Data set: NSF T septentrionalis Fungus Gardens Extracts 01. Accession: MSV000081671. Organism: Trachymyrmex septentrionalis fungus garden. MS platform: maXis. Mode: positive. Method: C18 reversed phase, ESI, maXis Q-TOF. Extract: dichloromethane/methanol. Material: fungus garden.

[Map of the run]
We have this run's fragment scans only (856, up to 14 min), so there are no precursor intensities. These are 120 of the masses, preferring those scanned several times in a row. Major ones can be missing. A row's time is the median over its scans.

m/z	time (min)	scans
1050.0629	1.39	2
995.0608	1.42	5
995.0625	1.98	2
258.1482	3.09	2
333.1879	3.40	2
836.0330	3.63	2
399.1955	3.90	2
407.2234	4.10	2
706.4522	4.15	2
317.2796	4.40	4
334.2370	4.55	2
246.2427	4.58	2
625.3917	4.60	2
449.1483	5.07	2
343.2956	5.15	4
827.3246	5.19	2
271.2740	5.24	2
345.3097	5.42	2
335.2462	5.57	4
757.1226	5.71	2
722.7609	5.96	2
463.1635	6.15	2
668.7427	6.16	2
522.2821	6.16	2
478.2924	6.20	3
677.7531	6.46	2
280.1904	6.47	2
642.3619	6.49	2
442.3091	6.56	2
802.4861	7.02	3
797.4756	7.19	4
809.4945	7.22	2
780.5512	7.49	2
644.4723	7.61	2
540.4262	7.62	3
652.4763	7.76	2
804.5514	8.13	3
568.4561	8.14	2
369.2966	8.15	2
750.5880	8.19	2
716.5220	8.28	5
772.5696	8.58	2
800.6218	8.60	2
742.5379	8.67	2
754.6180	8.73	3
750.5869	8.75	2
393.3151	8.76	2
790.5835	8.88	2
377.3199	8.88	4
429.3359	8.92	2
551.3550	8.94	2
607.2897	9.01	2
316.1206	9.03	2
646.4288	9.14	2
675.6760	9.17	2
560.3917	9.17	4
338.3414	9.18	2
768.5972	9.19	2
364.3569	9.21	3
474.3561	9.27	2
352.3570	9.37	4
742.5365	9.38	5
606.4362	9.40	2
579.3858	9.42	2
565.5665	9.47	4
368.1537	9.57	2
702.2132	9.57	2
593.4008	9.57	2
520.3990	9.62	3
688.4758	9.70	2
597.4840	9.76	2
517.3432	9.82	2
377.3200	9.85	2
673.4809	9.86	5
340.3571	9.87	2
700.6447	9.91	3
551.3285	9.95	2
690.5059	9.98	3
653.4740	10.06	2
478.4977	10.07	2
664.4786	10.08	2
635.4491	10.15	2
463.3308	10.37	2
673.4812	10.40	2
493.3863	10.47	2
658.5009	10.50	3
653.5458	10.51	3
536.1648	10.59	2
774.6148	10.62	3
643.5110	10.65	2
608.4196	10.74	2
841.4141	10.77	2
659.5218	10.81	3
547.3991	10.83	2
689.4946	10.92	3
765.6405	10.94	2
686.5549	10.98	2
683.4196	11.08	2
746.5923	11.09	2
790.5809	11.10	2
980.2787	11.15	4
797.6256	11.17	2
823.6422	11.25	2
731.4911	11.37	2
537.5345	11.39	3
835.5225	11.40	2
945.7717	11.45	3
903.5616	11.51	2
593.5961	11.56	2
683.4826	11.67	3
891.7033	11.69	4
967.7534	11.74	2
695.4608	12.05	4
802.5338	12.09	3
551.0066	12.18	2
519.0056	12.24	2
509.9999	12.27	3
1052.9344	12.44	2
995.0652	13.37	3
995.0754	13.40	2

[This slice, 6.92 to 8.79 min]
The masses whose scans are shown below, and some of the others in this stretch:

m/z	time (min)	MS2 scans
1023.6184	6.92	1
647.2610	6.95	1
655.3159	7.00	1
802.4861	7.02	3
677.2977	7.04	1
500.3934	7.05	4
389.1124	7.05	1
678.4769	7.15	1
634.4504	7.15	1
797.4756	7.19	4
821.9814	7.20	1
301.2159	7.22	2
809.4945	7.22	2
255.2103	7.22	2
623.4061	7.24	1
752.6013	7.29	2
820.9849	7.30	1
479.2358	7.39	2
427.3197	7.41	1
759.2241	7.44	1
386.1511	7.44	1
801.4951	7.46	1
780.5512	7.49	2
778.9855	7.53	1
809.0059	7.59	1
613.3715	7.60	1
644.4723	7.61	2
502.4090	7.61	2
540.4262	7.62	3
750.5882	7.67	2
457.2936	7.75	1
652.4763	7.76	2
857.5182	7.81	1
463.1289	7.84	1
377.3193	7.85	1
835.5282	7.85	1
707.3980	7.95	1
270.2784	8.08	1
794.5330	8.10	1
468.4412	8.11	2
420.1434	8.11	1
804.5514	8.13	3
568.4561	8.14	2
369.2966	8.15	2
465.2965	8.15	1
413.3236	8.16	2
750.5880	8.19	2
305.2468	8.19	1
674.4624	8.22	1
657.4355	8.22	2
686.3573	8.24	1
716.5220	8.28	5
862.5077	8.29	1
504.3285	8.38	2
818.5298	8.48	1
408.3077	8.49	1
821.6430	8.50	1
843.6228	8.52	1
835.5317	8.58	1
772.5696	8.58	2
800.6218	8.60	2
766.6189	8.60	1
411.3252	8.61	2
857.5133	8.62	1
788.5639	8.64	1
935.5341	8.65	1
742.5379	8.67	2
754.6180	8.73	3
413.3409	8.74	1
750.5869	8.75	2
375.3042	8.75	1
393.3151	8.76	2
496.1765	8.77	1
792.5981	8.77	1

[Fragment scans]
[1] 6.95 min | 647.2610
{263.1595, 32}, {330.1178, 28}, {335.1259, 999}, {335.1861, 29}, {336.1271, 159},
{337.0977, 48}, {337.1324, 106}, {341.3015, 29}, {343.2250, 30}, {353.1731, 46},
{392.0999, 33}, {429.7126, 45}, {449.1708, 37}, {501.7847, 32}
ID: Ion formula C38H40NaO8+; adduct and structure open. Estimated probability 0.96.

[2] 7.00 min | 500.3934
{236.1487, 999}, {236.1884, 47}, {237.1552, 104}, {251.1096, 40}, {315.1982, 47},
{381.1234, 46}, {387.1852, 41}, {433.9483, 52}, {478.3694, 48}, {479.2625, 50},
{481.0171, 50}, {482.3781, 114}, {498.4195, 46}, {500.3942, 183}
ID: Ion C28H54NO6+, likely [M+H]+ of C28H53NO6; structure open. Estimated probability 0.74.
Peaks:
m/z 236.1487 C10H22NO5+
m/z 500.3942 C28H54NO6+ (precursor)

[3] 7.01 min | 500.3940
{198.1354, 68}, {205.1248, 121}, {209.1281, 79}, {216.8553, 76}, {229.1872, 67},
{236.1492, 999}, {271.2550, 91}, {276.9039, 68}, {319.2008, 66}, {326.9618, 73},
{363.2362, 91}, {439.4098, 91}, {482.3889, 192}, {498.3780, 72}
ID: Ion formula C28H54NO6+; adduct and structure open. Estimated probability 0.91.
Peaks:
m/z 236.1492 C10H22NO5+

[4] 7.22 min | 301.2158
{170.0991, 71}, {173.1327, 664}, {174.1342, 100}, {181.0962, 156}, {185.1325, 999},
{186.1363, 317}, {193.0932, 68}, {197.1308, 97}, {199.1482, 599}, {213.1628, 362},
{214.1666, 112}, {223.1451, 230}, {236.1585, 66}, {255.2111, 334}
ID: Ion formula C20H29O2+; adduct and structure open. This scan alone may not settle the call. Estimated probability 0.97.
Chance of each structure for C20H28O2 [M+H]+:
dehydroabietic acid, CC(C)c1ccc2c(c1)CCC1C(C)(C(=O)O)CCCC21C 0.09
CC(C)c1ccc2c(c1)CCC1C(C)(OC=O)CCCC21C 0.05
C=C1CC2C1CC=C1C2CCC2C(C)(C(=O)O)CCCC12C 0.03
something else 0.83
Peaks:
m/z 173.1327 C13H17+
m/z 185.1325 C14H17+
m/z 199.1482 C15H19+
m/z 213.1628 C16H21+
m/z 255.2111 C19H27+

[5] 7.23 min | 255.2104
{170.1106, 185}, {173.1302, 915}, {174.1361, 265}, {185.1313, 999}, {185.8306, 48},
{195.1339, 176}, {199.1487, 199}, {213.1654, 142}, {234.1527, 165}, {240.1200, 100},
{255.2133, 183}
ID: Tentative composition C19H27+. May be an in-source fragment.

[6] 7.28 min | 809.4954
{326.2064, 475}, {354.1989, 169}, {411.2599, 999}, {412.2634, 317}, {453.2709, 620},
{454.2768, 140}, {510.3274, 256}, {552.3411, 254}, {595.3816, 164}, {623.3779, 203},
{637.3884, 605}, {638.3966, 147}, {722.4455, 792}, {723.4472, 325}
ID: Tentative composition C44H74O11P+. Another ion of the same compound would help confirm this.

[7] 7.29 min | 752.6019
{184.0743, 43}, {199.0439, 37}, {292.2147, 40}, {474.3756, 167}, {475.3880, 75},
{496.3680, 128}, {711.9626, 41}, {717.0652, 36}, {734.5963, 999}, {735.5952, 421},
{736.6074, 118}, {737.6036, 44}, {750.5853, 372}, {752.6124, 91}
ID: Tentative composition C44H82NO8+. The call may need more than this one scan.

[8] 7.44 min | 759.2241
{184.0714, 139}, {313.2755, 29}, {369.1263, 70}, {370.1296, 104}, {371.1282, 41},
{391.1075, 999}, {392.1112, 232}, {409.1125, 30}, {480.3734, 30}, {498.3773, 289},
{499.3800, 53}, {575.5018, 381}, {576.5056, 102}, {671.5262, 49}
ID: Ion C42H42NaO8P2+, likely [2M+Na]+ of C21H21O4P; structure open. Another ion of the same compound would help confirm this. Estimated probability 0.90.

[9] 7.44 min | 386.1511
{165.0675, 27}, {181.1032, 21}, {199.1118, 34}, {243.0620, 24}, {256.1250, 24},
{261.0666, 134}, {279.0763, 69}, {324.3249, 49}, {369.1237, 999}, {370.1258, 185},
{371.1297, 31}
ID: Comes out with scan 8, and together they fit one molecule, C21H21O4P, as [2M+Na]+ there and [M+NH4]+ here. That would make the ion C21H25NO4P+.
Chance of each structure for C21H21O4P [M+NH4]+:
Tri-m-Tolyl Phosphate, Cc1cccc(OP(=O)(Oc2cccc(C)c2)Oc2cccc(C)c2)c1 0.06
Tris(4-methylphenyl) phosphate, Cc1ccc(OP(=O)(Oc2ccc(C)cc2)Oc2ccc(C)cc2)cc1 0.04
something else 0.90
Peaks:
m/z 261.0666 C14H14O3P+
m/z 369.1237 C21H22O4P+

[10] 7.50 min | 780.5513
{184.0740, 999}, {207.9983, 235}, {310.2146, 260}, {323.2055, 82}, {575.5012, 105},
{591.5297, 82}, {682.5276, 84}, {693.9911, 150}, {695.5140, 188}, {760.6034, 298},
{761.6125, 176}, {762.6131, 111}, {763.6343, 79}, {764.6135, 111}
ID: [M+H]+ of PC 36:5, C44H78NO8P (rule-based lipid annotation).
Peaks:
m/z 184.0740 C5H15NO4P+
m/z 310.2146 C14H33NO4P+
m/z 575.5012 C37H67O4+

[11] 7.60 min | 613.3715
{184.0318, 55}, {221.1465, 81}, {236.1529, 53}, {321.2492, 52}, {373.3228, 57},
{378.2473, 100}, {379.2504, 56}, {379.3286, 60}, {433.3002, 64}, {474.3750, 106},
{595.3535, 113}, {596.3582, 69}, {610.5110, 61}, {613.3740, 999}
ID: Tentative composition C34H54NaO8+. This scan alone may not settle the call.

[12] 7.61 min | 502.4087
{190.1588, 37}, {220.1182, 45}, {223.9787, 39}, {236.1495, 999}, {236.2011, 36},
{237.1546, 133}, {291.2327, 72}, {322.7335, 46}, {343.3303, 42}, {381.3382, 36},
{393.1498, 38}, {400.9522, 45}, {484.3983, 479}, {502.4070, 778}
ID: Tentative composition C28H56NO6+. Estimated probability 0.88.
Peaks:
m/z 220.1182 C9H18NO5+
m/z 236.1495 C10H22NO5+
m/z 484.3983 C28H54NO5+
m/z 502.4070 C28H56NO6+ (precursor)

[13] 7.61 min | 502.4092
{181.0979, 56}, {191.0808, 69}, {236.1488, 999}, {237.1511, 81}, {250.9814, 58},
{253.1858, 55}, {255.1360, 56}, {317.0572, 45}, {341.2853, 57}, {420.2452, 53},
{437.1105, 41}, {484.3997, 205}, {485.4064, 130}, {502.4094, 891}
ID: Ion C28H56NO6+, likely [M+H]+ of C28H55NO6; structure open. Estimated probability 0.78.
Peaks:
m/z 236.1488 C10H22NO5+
m/z 484.3997 C28H54NO5+
m/z 502.4094 C28H56NO6+ (precursor)

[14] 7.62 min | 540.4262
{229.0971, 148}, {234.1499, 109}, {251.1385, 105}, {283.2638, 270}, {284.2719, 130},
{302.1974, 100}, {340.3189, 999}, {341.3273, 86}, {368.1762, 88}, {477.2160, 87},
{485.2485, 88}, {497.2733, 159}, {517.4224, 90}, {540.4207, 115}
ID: Tentative composition C31H58NO6+.

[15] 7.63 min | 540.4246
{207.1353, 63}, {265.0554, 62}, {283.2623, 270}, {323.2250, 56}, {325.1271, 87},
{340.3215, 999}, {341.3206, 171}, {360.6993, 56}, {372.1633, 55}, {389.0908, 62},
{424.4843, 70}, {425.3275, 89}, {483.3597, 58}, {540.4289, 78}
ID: Tentative composition C31H58NO6+. Estimated probability 0.82.
Peaks:
m/z 283.2623 C18H35O2+
m/z 340.3215 C21H42NO2+
m/z 425.3275 C25H45O5+
m/z 540.4289 C31H58NO6+ (precursor)

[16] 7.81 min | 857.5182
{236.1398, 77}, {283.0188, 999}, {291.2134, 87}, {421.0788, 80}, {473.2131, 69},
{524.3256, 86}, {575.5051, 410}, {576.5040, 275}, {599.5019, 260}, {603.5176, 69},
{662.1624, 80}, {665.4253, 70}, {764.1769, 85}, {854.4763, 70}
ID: Likely the lipid PI 34:2 (C43H79O13P, [M+Na]+). This scan alone may not settle the call. Estimated probability 0.77.
Peaks:
m/z 283.0188 C6H13NaO9P+
m/z 575.5051 C37H67O4+
m/z 603.5176 C35H71O7+

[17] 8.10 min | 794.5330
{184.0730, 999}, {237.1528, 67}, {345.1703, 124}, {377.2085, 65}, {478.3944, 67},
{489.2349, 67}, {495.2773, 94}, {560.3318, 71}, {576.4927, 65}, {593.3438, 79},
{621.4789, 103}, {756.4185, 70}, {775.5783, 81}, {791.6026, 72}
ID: A weak lead: PC 36:6;O, C44H76NO9P, [M+H]+. Estimated probability 0.63.
Peaks:
m/z 184.0730 C5H15NO4P+
m/z 345.1703 C20H25O5+
m/z 377.2085 C18H34O6P+
m/z 560.3318 C28H51NO8P+

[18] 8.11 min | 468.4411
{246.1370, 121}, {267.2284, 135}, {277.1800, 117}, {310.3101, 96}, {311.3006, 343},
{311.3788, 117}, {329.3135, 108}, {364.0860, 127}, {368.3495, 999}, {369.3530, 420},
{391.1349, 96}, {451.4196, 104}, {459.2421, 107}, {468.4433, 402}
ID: Tentative composition C29H58NO3+.

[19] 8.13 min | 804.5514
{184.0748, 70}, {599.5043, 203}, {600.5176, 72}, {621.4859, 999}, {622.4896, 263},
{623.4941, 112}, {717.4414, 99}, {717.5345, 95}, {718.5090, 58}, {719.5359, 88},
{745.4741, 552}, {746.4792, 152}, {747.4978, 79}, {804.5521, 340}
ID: A weak lead: PC 36:4, C44H80NO8P, [M+Na]+. Estimated probability 0.53.
Peaks:
m/z 184.0748 C12H10NO+
m/z 599.5043 C39H67O4+
m/z 745.4741 C41H71NaO8P+
m/z 804.5521 C44H80NNaO8P+ (precursor)

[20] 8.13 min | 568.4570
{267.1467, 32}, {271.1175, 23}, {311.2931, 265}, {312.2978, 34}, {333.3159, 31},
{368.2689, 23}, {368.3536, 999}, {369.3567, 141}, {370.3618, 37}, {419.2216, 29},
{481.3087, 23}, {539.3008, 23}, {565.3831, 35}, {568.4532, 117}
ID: Ion C33H62NO6+, likely [M+H]+ of C33H61NO6; structure open. This scan alone may not settle the call. Estimated probability 0.79.
Chance of each structure for C33H61NO6 [M+H]+:
CCCCCCCCCCCCCCCCCC(=O)OCCN1C(C)(C)CC(OC(=O)CCC(=O)O)CC1(C)C (in silico) 0.15
something else 0.85
Peaks:
m/z 311.2931 C20H39O2+
m/z 368.3536 C23H46NO2+
m/z 568.4532 C33H62NO6+ (precursor)

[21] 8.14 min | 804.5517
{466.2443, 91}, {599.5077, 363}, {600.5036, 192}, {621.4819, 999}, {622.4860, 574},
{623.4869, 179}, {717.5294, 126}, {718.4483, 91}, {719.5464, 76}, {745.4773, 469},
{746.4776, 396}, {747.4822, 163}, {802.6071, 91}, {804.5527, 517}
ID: A weak lead: PC 36:4, C44H80NO8P, [M+Na]+. Estimated probability 0.53.
Peaks:
m/z 599.5077 C42H65NO+•
m/z 745.4773 C41H71NaO8P+
m/z 804.5527 C44H80NNaO8P+ (precursor)

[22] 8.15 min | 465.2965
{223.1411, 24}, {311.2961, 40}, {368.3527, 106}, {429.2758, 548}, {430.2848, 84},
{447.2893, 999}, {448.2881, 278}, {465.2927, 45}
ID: Ion formula C28H42NaO4+; adduct and structure open. Another ion of the same compound would help confirm this.

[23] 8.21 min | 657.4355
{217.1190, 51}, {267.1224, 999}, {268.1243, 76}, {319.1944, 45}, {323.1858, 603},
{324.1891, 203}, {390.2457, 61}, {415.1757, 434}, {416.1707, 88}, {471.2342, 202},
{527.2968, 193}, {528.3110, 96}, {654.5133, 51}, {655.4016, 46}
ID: [M+H]+ of C39H60O8; best candidate, uncertain: CC(C)(C)c1cc(CCC(=O)OCC(CO)(CO)COC(=O)CCc2cc(C(C)(C)C)c(O)c(C(C)(C)C)c2)cc(C(C)(C)C)c1O. This scan alone may not settle the call. Estimated probability 0.52.
Chance of each structure for C39H60O8 [M+H]+:
CC(C)(C)c1cc(CCC(=O)OCC(CO)(CO)COC(=O)CCc2cc(C(C)(C)C)c(O)c(C(C)(C)C)c2)cc(C(C)(C)C)c1O 0.52
something else 0.48
Peaks:
m/z 267.1224 C14H19O5+
m/z 323.1858 C18H27O5+
m/z 415.1757 C23H27O7+

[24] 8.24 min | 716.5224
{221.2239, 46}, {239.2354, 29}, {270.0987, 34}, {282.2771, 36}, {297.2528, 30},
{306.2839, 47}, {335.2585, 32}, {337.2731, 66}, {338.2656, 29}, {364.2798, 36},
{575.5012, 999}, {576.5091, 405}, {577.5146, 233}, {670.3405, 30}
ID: Lipid: PE 34:2 (C39H74NO8P, [M+H]+).
Peaks:
m/z 337.2731 C21H37O3+
m/z 575.5012 C37H67O4+
m/z 576.5091 C33H71NO4P+

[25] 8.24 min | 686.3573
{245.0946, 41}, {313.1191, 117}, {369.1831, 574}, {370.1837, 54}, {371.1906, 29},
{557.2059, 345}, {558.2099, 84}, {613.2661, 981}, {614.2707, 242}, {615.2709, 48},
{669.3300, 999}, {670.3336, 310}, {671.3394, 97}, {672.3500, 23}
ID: Ion C34H58NO9P2+, likely [M+NH4]+ of C34H54O9P2; structure open. This scan alone may not settle the call. Estimated probability 0.74.
Peaks:
m/z 245.0946 C11H18O4P+
m/z 313.1191 C15H22O5P+
m/z 557.2059 C26H39O9P2+
m/z 613.2661 C30H47O9P2+
m/z 669.3300 C34H55O9P2+

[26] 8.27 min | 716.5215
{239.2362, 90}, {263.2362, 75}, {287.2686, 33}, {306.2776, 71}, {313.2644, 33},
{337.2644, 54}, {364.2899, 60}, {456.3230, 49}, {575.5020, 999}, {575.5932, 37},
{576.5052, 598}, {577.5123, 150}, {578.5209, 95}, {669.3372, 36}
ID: phosphatidylethanolamine; PE 34:2; C39H74NO8P; [M+H]+.
Peaks:
m/z 239.2362 C16H31O+
m/z 263.2362 C18H31O+
m/z 306.2776 C20H36NO+
m/z 456.3230 C25H47NO4P+
m/z 575.5020 C37H67O4+

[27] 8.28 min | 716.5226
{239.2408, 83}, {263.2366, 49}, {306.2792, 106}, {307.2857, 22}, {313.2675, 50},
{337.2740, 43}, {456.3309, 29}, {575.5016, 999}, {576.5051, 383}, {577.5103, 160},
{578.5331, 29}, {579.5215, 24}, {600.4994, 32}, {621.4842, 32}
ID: [M+H]+ of PE 34:2, C39H74NO8P (rule-based lipid annotation).
Peaks:
m/z 263.2366 C18H31O+
m/z 306.2792 C20H36NO+
m/z 337.2740 C21H37O3+
m/z 575.5016 C37H67O4+

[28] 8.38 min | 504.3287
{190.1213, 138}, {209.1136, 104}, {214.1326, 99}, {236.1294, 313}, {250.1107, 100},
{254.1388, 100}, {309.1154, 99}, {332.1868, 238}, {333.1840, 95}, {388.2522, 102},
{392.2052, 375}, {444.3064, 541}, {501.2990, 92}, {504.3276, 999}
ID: Ion formula C27H47NNaO6+; adduct and structure open. This scan alone may not settle the call.

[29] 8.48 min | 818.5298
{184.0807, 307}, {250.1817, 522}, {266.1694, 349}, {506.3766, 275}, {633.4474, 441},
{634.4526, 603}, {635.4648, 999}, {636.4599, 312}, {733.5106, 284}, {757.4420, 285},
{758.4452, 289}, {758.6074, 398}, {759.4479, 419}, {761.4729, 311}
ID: Tentative composition C44H78NNaO9P+. Estimated probability 0.61.
Peaks:
m/z 184.0807 C5H14NO6+
m/z 506.3766 C30H53NO3P+
m/z 761.4729 C41H71NaO9P+

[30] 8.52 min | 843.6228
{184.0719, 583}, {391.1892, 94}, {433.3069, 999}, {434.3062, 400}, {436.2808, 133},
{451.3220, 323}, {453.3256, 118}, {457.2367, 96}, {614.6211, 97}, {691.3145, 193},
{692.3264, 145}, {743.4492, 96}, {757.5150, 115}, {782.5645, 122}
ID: Tentative composition C46H88N2O9P+. Estimated probability 0.74.
Peaks:
m/z 434.3062 C29H40NO2+
m/z 436.2808 C21H43NO6P+
m/z 614.6211 C42H80NO+
m/z 757.5150 C40H74N2O9P+

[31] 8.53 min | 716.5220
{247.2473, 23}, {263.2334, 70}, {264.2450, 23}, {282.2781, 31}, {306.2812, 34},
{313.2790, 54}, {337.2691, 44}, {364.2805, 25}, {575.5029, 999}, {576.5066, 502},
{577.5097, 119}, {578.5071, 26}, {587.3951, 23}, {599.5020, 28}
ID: Level 3: PE 34:2 | C39H74NO8P | [M+H]+.
Peaks:
m/z 575.5029 C37H67O4+

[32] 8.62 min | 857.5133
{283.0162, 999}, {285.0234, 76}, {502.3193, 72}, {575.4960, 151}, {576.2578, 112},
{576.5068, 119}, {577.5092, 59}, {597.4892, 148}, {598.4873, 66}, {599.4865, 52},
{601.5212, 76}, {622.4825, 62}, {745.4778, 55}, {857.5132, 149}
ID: Ion C43H79NaO13P+, likely [M+Na]+ of C43H79O13P; structure open. Estimated probability 0.86.
Peaks:
m/z 597.4892 C39H65O4+
m/z 601.5212 C39H69O4+
m/z 857.5132 C43H79NaO13P+ (precursor)

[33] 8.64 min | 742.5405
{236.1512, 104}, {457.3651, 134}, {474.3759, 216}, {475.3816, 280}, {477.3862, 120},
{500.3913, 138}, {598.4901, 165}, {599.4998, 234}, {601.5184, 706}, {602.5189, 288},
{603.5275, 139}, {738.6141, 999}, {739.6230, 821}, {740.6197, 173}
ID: phosphatidylethanolamine; PE 36:3; C41H76NO8P; [M+H]+.
Peaks:
m/z 457.3651 C30H49O3+
m/z 601.5184 C39H69O4+

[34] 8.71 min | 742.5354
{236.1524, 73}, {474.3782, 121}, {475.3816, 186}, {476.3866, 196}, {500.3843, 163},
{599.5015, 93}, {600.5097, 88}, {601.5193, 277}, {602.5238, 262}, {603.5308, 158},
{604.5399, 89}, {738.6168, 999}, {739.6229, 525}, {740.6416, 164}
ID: Ion formula C41H77NO8P+; adduct and structure open. Much of the strong signal is not assigned to this ion.

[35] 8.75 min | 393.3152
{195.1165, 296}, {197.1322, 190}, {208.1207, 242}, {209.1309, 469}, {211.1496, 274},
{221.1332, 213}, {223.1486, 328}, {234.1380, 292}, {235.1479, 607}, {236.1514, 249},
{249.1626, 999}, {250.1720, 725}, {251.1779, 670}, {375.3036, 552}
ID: Tentative composition C28H41O+. Estimated probability 0.86.
Peaks:
m/z 195.1165 C15H15+
m/z 197.1322 C15H17+
m/z 221.1332 C17H17+
m/z 223.1486 C17H19+
m/z 235.1479 C18H19+
m/z 249.1626 C19H21+
m/z 250.1720 C19H22+•
m/z 375.3036 C28H39+

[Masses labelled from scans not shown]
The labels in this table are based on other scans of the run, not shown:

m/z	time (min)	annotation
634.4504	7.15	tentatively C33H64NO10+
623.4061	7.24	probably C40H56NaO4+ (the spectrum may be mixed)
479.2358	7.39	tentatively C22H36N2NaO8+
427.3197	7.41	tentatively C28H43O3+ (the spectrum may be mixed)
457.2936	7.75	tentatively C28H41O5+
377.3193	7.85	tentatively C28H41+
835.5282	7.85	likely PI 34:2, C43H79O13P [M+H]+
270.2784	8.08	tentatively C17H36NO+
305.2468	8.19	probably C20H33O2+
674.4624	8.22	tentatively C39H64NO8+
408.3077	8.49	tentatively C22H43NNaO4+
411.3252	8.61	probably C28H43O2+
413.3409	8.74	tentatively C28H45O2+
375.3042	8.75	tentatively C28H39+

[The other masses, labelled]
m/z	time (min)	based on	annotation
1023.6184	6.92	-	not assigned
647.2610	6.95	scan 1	C38H40NaO8+
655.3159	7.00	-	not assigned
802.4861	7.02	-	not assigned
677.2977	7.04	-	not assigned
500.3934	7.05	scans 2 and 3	probably C28H53NO6 [M+H]+
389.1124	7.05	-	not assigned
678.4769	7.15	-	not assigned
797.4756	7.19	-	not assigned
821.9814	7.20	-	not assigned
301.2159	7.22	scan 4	probably C20H29O2+
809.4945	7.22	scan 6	tentatively C44H74O11P+
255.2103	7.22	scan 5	tentatively C19H27+
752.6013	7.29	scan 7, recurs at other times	tentatively C44H82NO8+ (perhaps background, or a peak's tail)
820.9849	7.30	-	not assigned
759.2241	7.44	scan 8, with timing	probably [2M+Na]+ of the molecule that gives 386.1511 (C21H21O4P)
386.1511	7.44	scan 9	probably C21H21O4P [M+NH4]+
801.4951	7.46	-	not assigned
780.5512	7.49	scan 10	PC 36:5, C44H78NO8P [M+H]+
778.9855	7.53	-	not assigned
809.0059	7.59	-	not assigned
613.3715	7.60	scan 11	tentatively C34H54NaO8+
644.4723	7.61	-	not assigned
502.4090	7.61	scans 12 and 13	probably C28H55NO6 [M+H]+
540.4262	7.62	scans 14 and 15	tentatively C31H58NO6+
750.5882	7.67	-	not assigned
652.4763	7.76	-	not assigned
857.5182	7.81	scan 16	likely PI 34:2, C43H79O13P [M+Na]+
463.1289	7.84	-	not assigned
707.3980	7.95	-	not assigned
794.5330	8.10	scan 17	tentatively PC 36:6;O, C44H76NO9P [M+H]+
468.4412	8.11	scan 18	tentatively C29H58NO3+
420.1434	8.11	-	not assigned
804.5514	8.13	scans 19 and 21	tentatively PC 36:4, C44H80NO8P [M+Na]+
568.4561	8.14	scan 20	probably C33H61NO6 [M+H]+
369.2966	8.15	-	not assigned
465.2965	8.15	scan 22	probably C28H42NaO4+
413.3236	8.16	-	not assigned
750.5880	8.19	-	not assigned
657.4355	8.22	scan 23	tentatively CC(C)(C)c1cc(CCC(=O)OCC(CO)(CO)COC(=O)CCc2cc(C(C)(C)C)c(O)c(C(C)(C)C)c2)cc(C(C)(C)C)c1O, C39H60O8 [M+H]+, usually a lab contaminant
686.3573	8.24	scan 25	probably C34H54O9P2 [M+NH4]+
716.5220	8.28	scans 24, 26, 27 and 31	PE 34:2, C39H74NO8P [M+H]+
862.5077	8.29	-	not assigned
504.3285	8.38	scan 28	probably C27H47NNaO6+
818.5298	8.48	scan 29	tentatively C44H78NNaO9P+
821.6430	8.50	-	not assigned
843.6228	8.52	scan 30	tentatively C46H88N2O9P+
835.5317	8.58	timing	probably [M+H]+ of the molecule that gives 857.5133 (C43H79O13P)
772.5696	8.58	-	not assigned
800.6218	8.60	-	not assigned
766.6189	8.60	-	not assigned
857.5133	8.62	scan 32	probably C43H79O13P [M+Na]+
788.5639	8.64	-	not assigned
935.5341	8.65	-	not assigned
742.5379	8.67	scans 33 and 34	PE 36:3, C41H76NO8P [M+H]+
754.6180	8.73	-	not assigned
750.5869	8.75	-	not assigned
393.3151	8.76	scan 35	tentatively C28H41O+
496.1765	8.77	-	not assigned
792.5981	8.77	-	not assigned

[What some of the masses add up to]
- At 7.44 min, 2 masses probably come from one molecule, C21H21O4P: 386.1511 [M+NH4]+ and 759.2241 [2M+Na]+.
- At 8.62 min, 2 masses probably come from one molecule, C43H79O13P: 857.5133 [M+Na]+ and 835.5317 [M+H]+.